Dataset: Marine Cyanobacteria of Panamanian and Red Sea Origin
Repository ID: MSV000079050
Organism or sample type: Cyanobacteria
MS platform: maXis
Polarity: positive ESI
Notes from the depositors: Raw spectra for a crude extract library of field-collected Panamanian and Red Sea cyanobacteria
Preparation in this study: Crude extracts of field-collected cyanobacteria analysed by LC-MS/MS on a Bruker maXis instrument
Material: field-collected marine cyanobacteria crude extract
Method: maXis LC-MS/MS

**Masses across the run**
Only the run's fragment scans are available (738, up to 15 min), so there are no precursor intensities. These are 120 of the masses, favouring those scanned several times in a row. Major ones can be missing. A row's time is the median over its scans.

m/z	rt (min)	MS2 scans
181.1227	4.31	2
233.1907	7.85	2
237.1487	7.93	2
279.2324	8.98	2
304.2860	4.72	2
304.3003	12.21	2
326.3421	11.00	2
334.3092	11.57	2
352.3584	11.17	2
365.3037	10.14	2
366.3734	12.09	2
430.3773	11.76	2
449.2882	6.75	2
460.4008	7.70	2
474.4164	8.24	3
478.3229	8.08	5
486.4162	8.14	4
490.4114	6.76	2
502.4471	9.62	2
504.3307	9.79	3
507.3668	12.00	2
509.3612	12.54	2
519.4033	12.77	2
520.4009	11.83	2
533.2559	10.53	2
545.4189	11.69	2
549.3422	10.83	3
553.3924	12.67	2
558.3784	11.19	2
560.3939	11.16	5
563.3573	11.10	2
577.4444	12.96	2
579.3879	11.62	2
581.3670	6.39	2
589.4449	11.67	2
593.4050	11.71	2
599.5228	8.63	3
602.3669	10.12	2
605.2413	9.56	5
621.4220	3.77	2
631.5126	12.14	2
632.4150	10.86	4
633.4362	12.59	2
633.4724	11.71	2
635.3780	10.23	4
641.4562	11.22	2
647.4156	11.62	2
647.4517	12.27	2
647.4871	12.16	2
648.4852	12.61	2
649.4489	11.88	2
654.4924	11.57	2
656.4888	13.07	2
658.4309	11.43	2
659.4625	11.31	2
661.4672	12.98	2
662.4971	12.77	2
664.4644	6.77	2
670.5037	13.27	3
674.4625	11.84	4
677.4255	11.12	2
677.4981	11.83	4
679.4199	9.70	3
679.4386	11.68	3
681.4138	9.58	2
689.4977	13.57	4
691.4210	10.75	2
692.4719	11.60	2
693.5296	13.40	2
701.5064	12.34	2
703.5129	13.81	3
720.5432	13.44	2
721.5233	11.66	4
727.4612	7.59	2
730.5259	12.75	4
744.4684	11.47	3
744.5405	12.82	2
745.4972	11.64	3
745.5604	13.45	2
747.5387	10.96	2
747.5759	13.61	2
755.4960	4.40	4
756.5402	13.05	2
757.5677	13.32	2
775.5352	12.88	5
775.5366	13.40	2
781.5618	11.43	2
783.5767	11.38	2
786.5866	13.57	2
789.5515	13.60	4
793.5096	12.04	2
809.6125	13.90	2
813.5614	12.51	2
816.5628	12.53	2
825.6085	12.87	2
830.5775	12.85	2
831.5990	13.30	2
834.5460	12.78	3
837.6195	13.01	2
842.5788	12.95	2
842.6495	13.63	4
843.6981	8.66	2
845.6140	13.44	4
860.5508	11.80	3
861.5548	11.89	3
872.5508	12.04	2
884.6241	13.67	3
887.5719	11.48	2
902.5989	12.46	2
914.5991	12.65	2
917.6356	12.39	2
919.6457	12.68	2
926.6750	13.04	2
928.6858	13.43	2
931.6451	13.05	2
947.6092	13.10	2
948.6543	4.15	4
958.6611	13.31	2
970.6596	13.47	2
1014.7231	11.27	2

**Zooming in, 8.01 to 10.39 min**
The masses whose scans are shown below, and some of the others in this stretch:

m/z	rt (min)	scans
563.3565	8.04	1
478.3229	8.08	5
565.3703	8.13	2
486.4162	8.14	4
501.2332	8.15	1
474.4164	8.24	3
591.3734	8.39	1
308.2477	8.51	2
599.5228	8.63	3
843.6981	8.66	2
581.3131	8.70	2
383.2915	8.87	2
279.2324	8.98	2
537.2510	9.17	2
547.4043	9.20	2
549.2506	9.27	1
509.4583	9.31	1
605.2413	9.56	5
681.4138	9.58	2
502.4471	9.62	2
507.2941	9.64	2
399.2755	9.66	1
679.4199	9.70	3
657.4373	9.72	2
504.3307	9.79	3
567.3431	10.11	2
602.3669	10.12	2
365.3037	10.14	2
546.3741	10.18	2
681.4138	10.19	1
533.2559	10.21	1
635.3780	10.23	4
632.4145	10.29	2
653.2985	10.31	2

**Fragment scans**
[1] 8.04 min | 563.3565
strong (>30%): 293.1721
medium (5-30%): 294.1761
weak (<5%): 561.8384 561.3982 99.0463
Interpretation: The ion is C30H52NaO8+. A better scan would help confirm this.

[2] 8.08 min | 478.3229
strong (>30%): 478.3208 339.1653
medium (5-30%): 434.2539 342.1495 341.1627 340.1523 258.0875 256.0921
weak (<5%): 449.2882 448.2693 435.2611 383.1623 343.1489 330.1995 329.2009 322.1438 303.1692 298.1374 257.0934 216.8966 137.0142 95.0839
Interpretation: Ion formula probably C33H40N3+. A better scan would help confirm this. Some main peaks are unassigned, so the spectrum may be mixed.

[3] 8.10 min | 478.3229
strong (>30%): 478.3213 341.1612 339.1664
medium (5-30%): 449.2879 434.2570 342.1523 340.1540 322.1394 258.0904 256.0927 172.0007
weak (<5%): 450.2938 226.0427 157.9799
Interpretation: Ion formula probably C33H40N3+. A better scan would help confirm this. Some main peaks are unassigned, so the spectrum may be mixed.

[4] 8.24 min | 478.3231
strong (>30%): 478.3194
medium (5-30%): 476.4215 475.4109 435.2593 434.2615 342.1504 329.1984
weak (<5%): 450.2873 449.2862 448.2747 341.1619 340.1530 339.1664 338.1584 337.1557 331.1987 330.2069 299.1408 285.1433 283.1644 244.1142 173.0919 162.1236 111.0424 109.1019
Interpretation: Ion formula probably C33H40N3+.

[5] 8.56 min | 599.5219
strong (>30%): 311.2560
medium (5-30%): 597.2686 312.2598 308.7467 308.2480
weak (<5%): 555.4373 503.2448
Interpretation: Ion formula probably C34H72NaO6+.

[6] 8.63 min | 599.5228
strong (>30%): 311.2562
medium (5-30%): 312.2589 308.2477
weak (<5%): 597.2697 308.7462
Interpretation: Ion formula probably C34H72NaO6+.

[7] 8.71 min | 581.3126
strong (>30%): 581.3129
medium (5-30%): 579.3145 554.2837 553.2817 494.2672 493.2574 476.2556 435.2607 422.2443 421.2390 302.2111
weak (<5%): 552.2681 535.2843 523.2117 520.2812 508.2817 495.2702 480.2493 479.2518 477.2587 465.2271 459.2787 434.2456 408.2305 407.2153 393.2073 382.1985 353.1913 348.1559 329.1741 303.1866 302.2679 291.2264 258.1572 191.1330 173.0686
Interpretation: C35H41N4O4+; most likely C35H40N4O4 as [M+H]+. No structure assigned.
Peak assignments: m/z 303.1866 C21H23N2+; m/z 348.1559 C22H22NO3+; m/z 353.1913 C26H25O+; m/z 382.1985 C23H28NO4+; m/z 407.2153 C28H27N2O+; m/z 435.2607 C27H35N2O3+; m/z 465.2271 C29H29N4O2+; m/z 477.2587 C32H33N2O2+; m/z 493.2574 C31H33N4O2+ loss of C4H8O2; m/z 494.2672 C33H36NO3+ loss of C2H5N3O; m/z 508.2817 C34H38NO3+ loss of CH3N3O; m/z 553.2817 C33H37N4O4+ loss of C2H4; m/z 581.3129 C35H41N4O4+ precursor

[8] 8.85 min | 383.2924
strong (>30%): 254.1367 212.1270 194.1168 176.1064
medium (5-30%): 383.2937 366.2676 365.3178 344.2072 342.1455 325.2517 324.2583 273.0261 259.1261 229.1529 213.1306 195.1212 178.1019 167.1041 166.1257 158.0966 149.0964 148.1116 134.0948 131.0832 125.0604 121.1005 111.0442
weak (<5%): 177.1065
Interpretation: Ion formula probably C21H39N2O4+.
Peak assignments: m/z 111.0442 C6H7O2+; m/z 121.1005 C9H13+; m/z 125.0604 C7H9O2+; m/z 131.0832 C5H11N2O2+; m/z 134.0948 C9H12N+; m/z 148.1116 C10H14N+; m/z 149.0964 C10H13O+; m/z 158.0966 C11H12N+; m/z 167.1041 C5H15N2O4+; m/z 176.1064 C11H14NO+; m/z 194.1168 C11H16NO2+; m/z 212.1270 C11H18NO3+; m/z 229.1529 C11H21N2O3+; m/z 254.1367 C13H20NO4+; m/z 325.2517 C18H33N2O3+ loss of C3H6O; m/z 366.2676 C21H36NO4+ loss of NH3; m/z 383.2937 C21H39N2O4+ precursor

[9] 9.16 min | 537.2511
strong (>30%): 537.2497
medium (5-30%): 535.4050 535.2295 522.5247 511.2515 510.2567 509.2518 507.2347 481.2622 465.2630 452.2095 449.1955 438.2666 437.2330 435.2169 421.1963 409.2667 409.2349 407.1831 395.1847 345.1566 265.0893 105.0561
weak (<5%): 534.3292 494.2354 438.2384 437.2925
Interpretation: Ion formula probably C32H33N4O4+. A better scan would help confirm this.
Peak assignments: m/z 105.0561 C4H9O3+; m/z 395.1847 C25H23N4O+; m/z 409.2667 C29H33N2+; m/z 435.2169 C28H27N4O+; m/z 437.2330 C28H29N4O+; m/z 449.1955 C28H25N4O2+ loss of C4H8O2; m/z 465.2630 C30H33N4O+ loss of C2O3; m/z 481.2622 C30H33N4O2+ loss of C2O2; m/z 507.2347 C31H31N4O3+ loss of CH2O; m/z 509.2518 C31H33N4O3+ loss of CO; m/z 537.2497 C32H33N4O4+ precursor

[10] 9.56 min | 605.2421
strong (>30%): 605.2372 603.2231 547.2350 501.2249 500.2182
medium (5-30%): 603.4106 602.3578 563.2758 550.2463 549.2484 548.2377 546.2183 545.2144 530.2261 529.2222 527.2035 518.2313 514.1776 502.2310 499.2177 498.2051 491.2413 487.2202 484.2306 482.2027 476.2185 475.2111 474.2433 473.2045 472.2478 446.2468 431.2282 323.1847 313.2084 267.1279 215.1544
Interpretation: Ion formula probably C35H33N4O6+.
Peak assignments: m/z 215.1544 C14H19N2+; m/z 267.1279 C8H19N4O6+; m/z 446.2468 C32H32NO+; m/z 473.2045 C28H29N2O5+; m/z 474.2433 C33H32NO2+; m/z 482.2027 C29H28N3O4+; m/z 484.2306 C34H30NO2+; m/z 491.2413 C31H31N4O2+; m/z 514.1776 C32H24N3O4+ loss of C3H9NO2; m/z 527.2035 C33H27N4O3+ loss of C2H6O3; m/z 529.2222 C33H29N4O3+ loss of C2H4O3; m/z 545.2144 C33H29N4O4+ loss of C2H4O2; m/z 547.2350 C33H31N4O4+ loss of C2H2O2; m/z 549.2484 C33H33N4O4+ loss of C2O2; m/z 605.2372 C35H33N4O6+ precursor

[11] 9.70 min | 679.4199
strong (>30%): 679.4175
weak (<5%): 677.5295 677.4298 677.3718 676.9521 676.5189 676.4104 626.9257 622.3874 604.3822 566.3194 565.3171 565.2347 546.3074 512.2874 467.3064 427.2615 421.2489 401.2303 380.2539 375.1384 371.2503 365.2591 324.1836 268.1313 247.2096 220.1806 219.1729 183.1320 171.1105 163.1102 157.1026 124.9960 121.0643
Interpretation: The ion is C39H60NaO8+. Another ion of the same compound would help confirm this.

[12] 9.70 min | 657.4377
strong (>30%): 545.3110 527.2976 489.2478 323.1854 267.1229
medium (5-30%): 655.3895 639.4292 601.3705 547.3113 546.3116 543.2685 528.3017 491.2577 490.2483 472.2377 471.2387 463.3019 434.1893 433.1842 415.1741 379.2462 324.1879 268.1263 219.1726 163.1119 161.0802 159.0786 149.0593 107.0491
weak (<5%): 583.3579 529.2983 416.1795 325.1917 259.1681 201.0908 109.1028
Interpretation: [M+H]+ of C39H60O8; best candidate, uncertain: CC(C)(C)c1cc(CCC(=O)OCC(CO)(CO)COC(=O)CCc2cc(C(C)(C)C)c(O)c(C(C)(C)C)c2)cc(C(C)(C)C)c1O.
Peak assignments: m/z 107.0491 C7H7O+; m/z 109.1028 C8H13+; m/z 149.0593 C9H9O2+; m/z 159.0786 C11H11O+; m/z 161.0802 C7H13O4+; m/z 163.1119 C11H15O+; m/z 219.1726 C15H23O+; m/z 259.1681 C17H23O2+; m/z 267.1229 C14H19O5+; m/z 323.1854 C18H27O5+; m/z 379.2462 C22H35O5+; m/z 415.1741 C23H27O7+; m/z 433.1842 C23H29O8+; m/z 463.3019 C27H43O6+; m/z 471.2387 C27H35O7+; m/z 489.2478 C27H37O8+; m/z 527.2976 C31H43O7+; m/z 545.3110 C31H45O8+; m/z 601.3705 C35H53O8+ loss of C4H8; m/z 639.4292 C39H59O7+ loss of H2O
Chance of each structure for C39H60O8 [M+H]+: CC(C)(C)c1cc(CCC(=O)OCC(CO)(CO)COC(=O)CCc2cc(C(C)(C)C)c(O)c(C(C)(C)C)c2)cc(C(C)(C)C)c1O (0.58); CC(C)(C)c1cc(CCC(=O)OCC(C)(COC(=O)CCc2cc(C(C)(C)C)c(O)c(C(C)(C)C)c2)C(O)O)cc(C(C)(C)C)c1O (0.04); other (0.38)

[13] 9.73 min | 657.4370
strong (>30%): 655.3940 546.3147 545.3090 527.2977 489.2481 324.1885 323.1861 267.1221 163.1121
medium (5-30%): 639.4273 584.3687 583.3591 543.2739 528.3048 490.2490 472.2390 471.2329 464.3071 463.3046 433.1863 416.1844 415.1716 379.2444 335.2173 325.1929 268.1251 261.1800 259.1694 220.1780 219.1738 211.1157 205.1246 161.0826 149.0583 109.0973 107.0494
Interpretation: [M+H]+ of C39H60O8; best candidate, uncertain: CC(C)(C)c1cc(CCC(=O)OCC(CO)(CO)COC(=O)CCc2cc(C(C)(C)C)c(O)c(C(C)(C)C)c2)cc(C(C)(C)C)c1O. Likely class: Benzene and substituted derivatives.
Peak assignments: m/z 107.0494 C7H7O+; m/z 149.0583 C9H9O2+; m/z 161.0826 C7H13O4+; m/z 163.1121 C11H15O+; m/z 205.1246 C13H17O2+; m/z 211.1157 C8H19O6+; m/z 219.1738 C15H23O+; m/z 259.1694 C17H23O2+; m/z 267.1221 C14H19O5+; m/z 323.1861 C18H27O5+; m/z 379.2444 C22H35O5+; m/z 415.1716 C23H27O7+; m/z 433.1863 C23H29O8+; m/z 463.3046 C27H43O6+; m/z 471.2329 C27H35O7+; m/z 489.2481 C27H37O8+; m/z 527.2977 C31H43O7+; m/z 545.3090 C31H45O8+; m/z 583.3591 C35H51O7+ loss of C4H10O; m/z 639.4273 C39H59O7+ loss of H2O
Chance of each structure for C39H60O8 [M+H]+: CC(C)(C)c1cc(CCC(=O)OCC(CO)(CO)COC(=O)CCc2cc(C(C)(C)C)c(O)c(C(C)(C)C)c2)cc(C(C)(C)C)c1O (0.57); CC(C)(C)c1cc(CCC(=O)OCC(C)(COC(=O)CCc2cc(C(C)(C)C)c(O)c(C(C)(C)C)c2)C(O)O)cc(C(C)(C)C)c1O (0.04); other (0.39)

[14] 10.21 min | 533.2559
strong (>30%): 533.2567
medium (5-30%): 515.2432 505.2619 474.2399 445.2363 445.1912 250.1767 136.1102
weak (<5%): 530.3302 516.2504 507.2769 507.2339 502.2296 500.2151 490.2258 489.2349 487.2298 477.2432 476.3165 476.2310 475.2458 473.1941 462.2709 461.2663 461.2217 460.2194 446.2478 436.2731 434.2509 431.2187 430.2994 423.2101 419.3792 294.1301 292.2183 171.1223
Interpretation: C33H33N4O3+; most likely C33H32N4O3 as [M+H]+. No structure assigned. A better scan would help confirm this.
Peak assignments: m/z 171.1223 C7H15N4O+; m/z 294.1301 C22H16N+; m/z 423.2101 C28H27N2O2+; m/z 434.2509 C31H32NO+ loss of C2HN3O2; m/z 445.1912 C30H25N2O2+ loss of C3H8N2O; m/z 445.2363 C30H29N4+ loss of C3H4O3; m/z 461.2217 C31H29N2O2+ loss of C2H4N2O; m/z 461.2663 C31H33N4+ loss of C2O3; m/z 473.1941 C30H25N4O2+ loss of C3H8O; m/z 475.2458 C31H31N4O+ loss of C2H2O2; m/z 476.2310 C31H30N3O2+ loss of C2H3NO; m/z 505.2619 C32H33N4O2+ loss of CO; m/z 507.2339 C31H31N4O3+ loss of C2H2; m/z 515.2432 C33H31N4O2+ loss of H2O; m/z 533.2567 C33H33N4O3+ precursor

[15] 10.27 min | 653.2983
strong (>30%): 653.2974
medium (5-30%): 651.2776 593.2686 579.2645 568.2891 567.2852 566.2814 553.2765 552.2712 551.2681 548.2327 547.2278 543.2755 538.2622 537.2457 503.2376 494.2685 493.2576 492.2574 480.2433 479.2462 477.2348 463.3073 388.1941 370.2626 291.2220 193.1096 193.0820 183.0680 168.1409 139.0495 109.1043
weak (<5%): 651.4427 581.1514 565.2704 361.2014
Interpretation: C37H41N4O7+; most likely C37H40N4O7 as [M+H]+. No structure assigned. A better scan would help confirm this.
Peak assignments: m/z 139.0495 C6H7N2O2+; m/z 193.0820 C6H13N2O5+; m/z 193.1096 C9H13N4O+; m/z 537.2457 C32H33N4O4+; m/z 538.2622 C34H36NO5+; m/z 551.2681 C33H35N4O4+; m/z 579.2645 C34H35N4O5+ loss of C3H6O2; m/z 593.2686 C36H37N2O6+ loss of CH4N2O; m/z 653.2974 C37H41N4O7+ precursor

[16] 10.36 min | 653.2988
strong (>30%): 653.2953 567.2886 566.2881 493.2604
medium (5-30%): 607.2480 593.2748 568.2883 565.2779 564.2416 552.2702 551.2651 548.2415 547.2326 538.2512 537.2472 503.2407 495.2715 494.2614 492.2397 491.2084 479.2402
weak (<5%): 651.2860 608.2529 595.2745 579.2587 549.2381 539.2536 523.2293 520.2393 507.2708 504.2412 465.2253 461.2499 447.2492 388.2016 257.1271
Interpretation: Ion formula probably C37H41N4O7+. A better scan would help confirm this.
Peak assignments: m/z 523.2293 C31H31N4O4+; m/z 537.2472 C32H33N4O4+; m/z 547.2326 C33H31N4O4+; m/z 551.2651 C33H35N4O4+; m/z 564.2416 C35H34NO6+ loss of C2H7N3O; m/z 565.2779 C34H37N4O4+ loss of C3H4O3; m/z 567.2886 C35H39N2O5+ loss of C2H2N2O2; m/z 579.2587 C34H35N4O5+ loss of C3H6O2; m/z 593.2748 C35H37N4O5+ loss of C2H4O2; m/z 607.2480 C36H35N2O7+ loss of CH6N2; m/z 653.2953 C37H41N4O7+ precursor

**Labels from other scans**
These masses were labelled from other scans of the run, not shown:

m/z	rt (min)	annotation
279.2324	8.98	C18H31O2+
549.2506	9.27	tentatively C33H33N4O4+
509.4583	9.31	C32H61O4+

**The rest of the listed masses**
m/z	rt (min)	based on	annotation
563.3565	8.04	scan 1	probably C30H52NaO8+
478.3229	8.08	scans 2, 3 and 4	tentatively C33H40N3+ (the spectrum may be mixed)
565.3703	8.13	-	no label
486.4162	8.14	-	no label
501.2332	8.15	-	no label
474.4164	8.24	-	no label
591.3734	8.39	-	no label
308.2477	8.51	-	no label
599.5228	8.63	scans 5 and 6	tentatively C34H72NaO6+
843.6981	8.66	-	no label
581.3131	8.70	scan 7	probably C35H40N4O4 [M+H]+
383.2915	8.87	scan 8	tentatively C21H39N2O4+
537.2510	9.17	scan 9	tentatively C32H33N4O4+
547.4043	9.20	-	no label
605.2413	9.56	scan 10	tentatively C35H33N4O6+
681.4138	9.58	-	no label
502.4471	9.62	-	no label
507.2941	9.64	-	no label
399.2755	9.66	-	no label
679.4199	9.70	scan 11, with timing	probably [M+Na]+ of the molecule that gives 657.4373 (C39H60O8), usually a lab contaminant
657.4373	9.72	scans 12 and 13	tentatively CC(C)(C)c1cc(CCC(=O)OCC(CO)(CO)COC(=O)CCc2cc(C(C)(C)C)c(O)c(C(C)(C)C)c2)cc(C(C)(C)C)c1O, C39H60O8 [M+H]+, usually a lab contaminant
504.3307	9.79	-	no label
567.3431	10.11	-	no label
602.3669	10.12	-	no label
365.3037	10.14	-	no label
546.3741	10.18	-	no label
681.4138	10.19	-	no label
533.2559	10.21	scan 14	probably C33H32N4O3 [M+H]+
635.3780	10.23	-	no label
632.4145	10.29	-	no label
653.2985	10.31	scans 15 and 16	probably C37H40N4O7 [M+H]+

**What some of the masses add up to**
- At 9.72 min, 2 masses probably come from one molecule, tentatively CC(C)(C)c1cc(CCC(=O)OCC(CO)(CO)COC(=O)CCc2cc(C(C)(C)C)c(O)c(C(C)(C)C)c2)cc(C(C)(C)C)c1O (C39H60O8), usually a lab contaminant: 657.4373 [M+H]+ and 679.4199 [M+Na]+.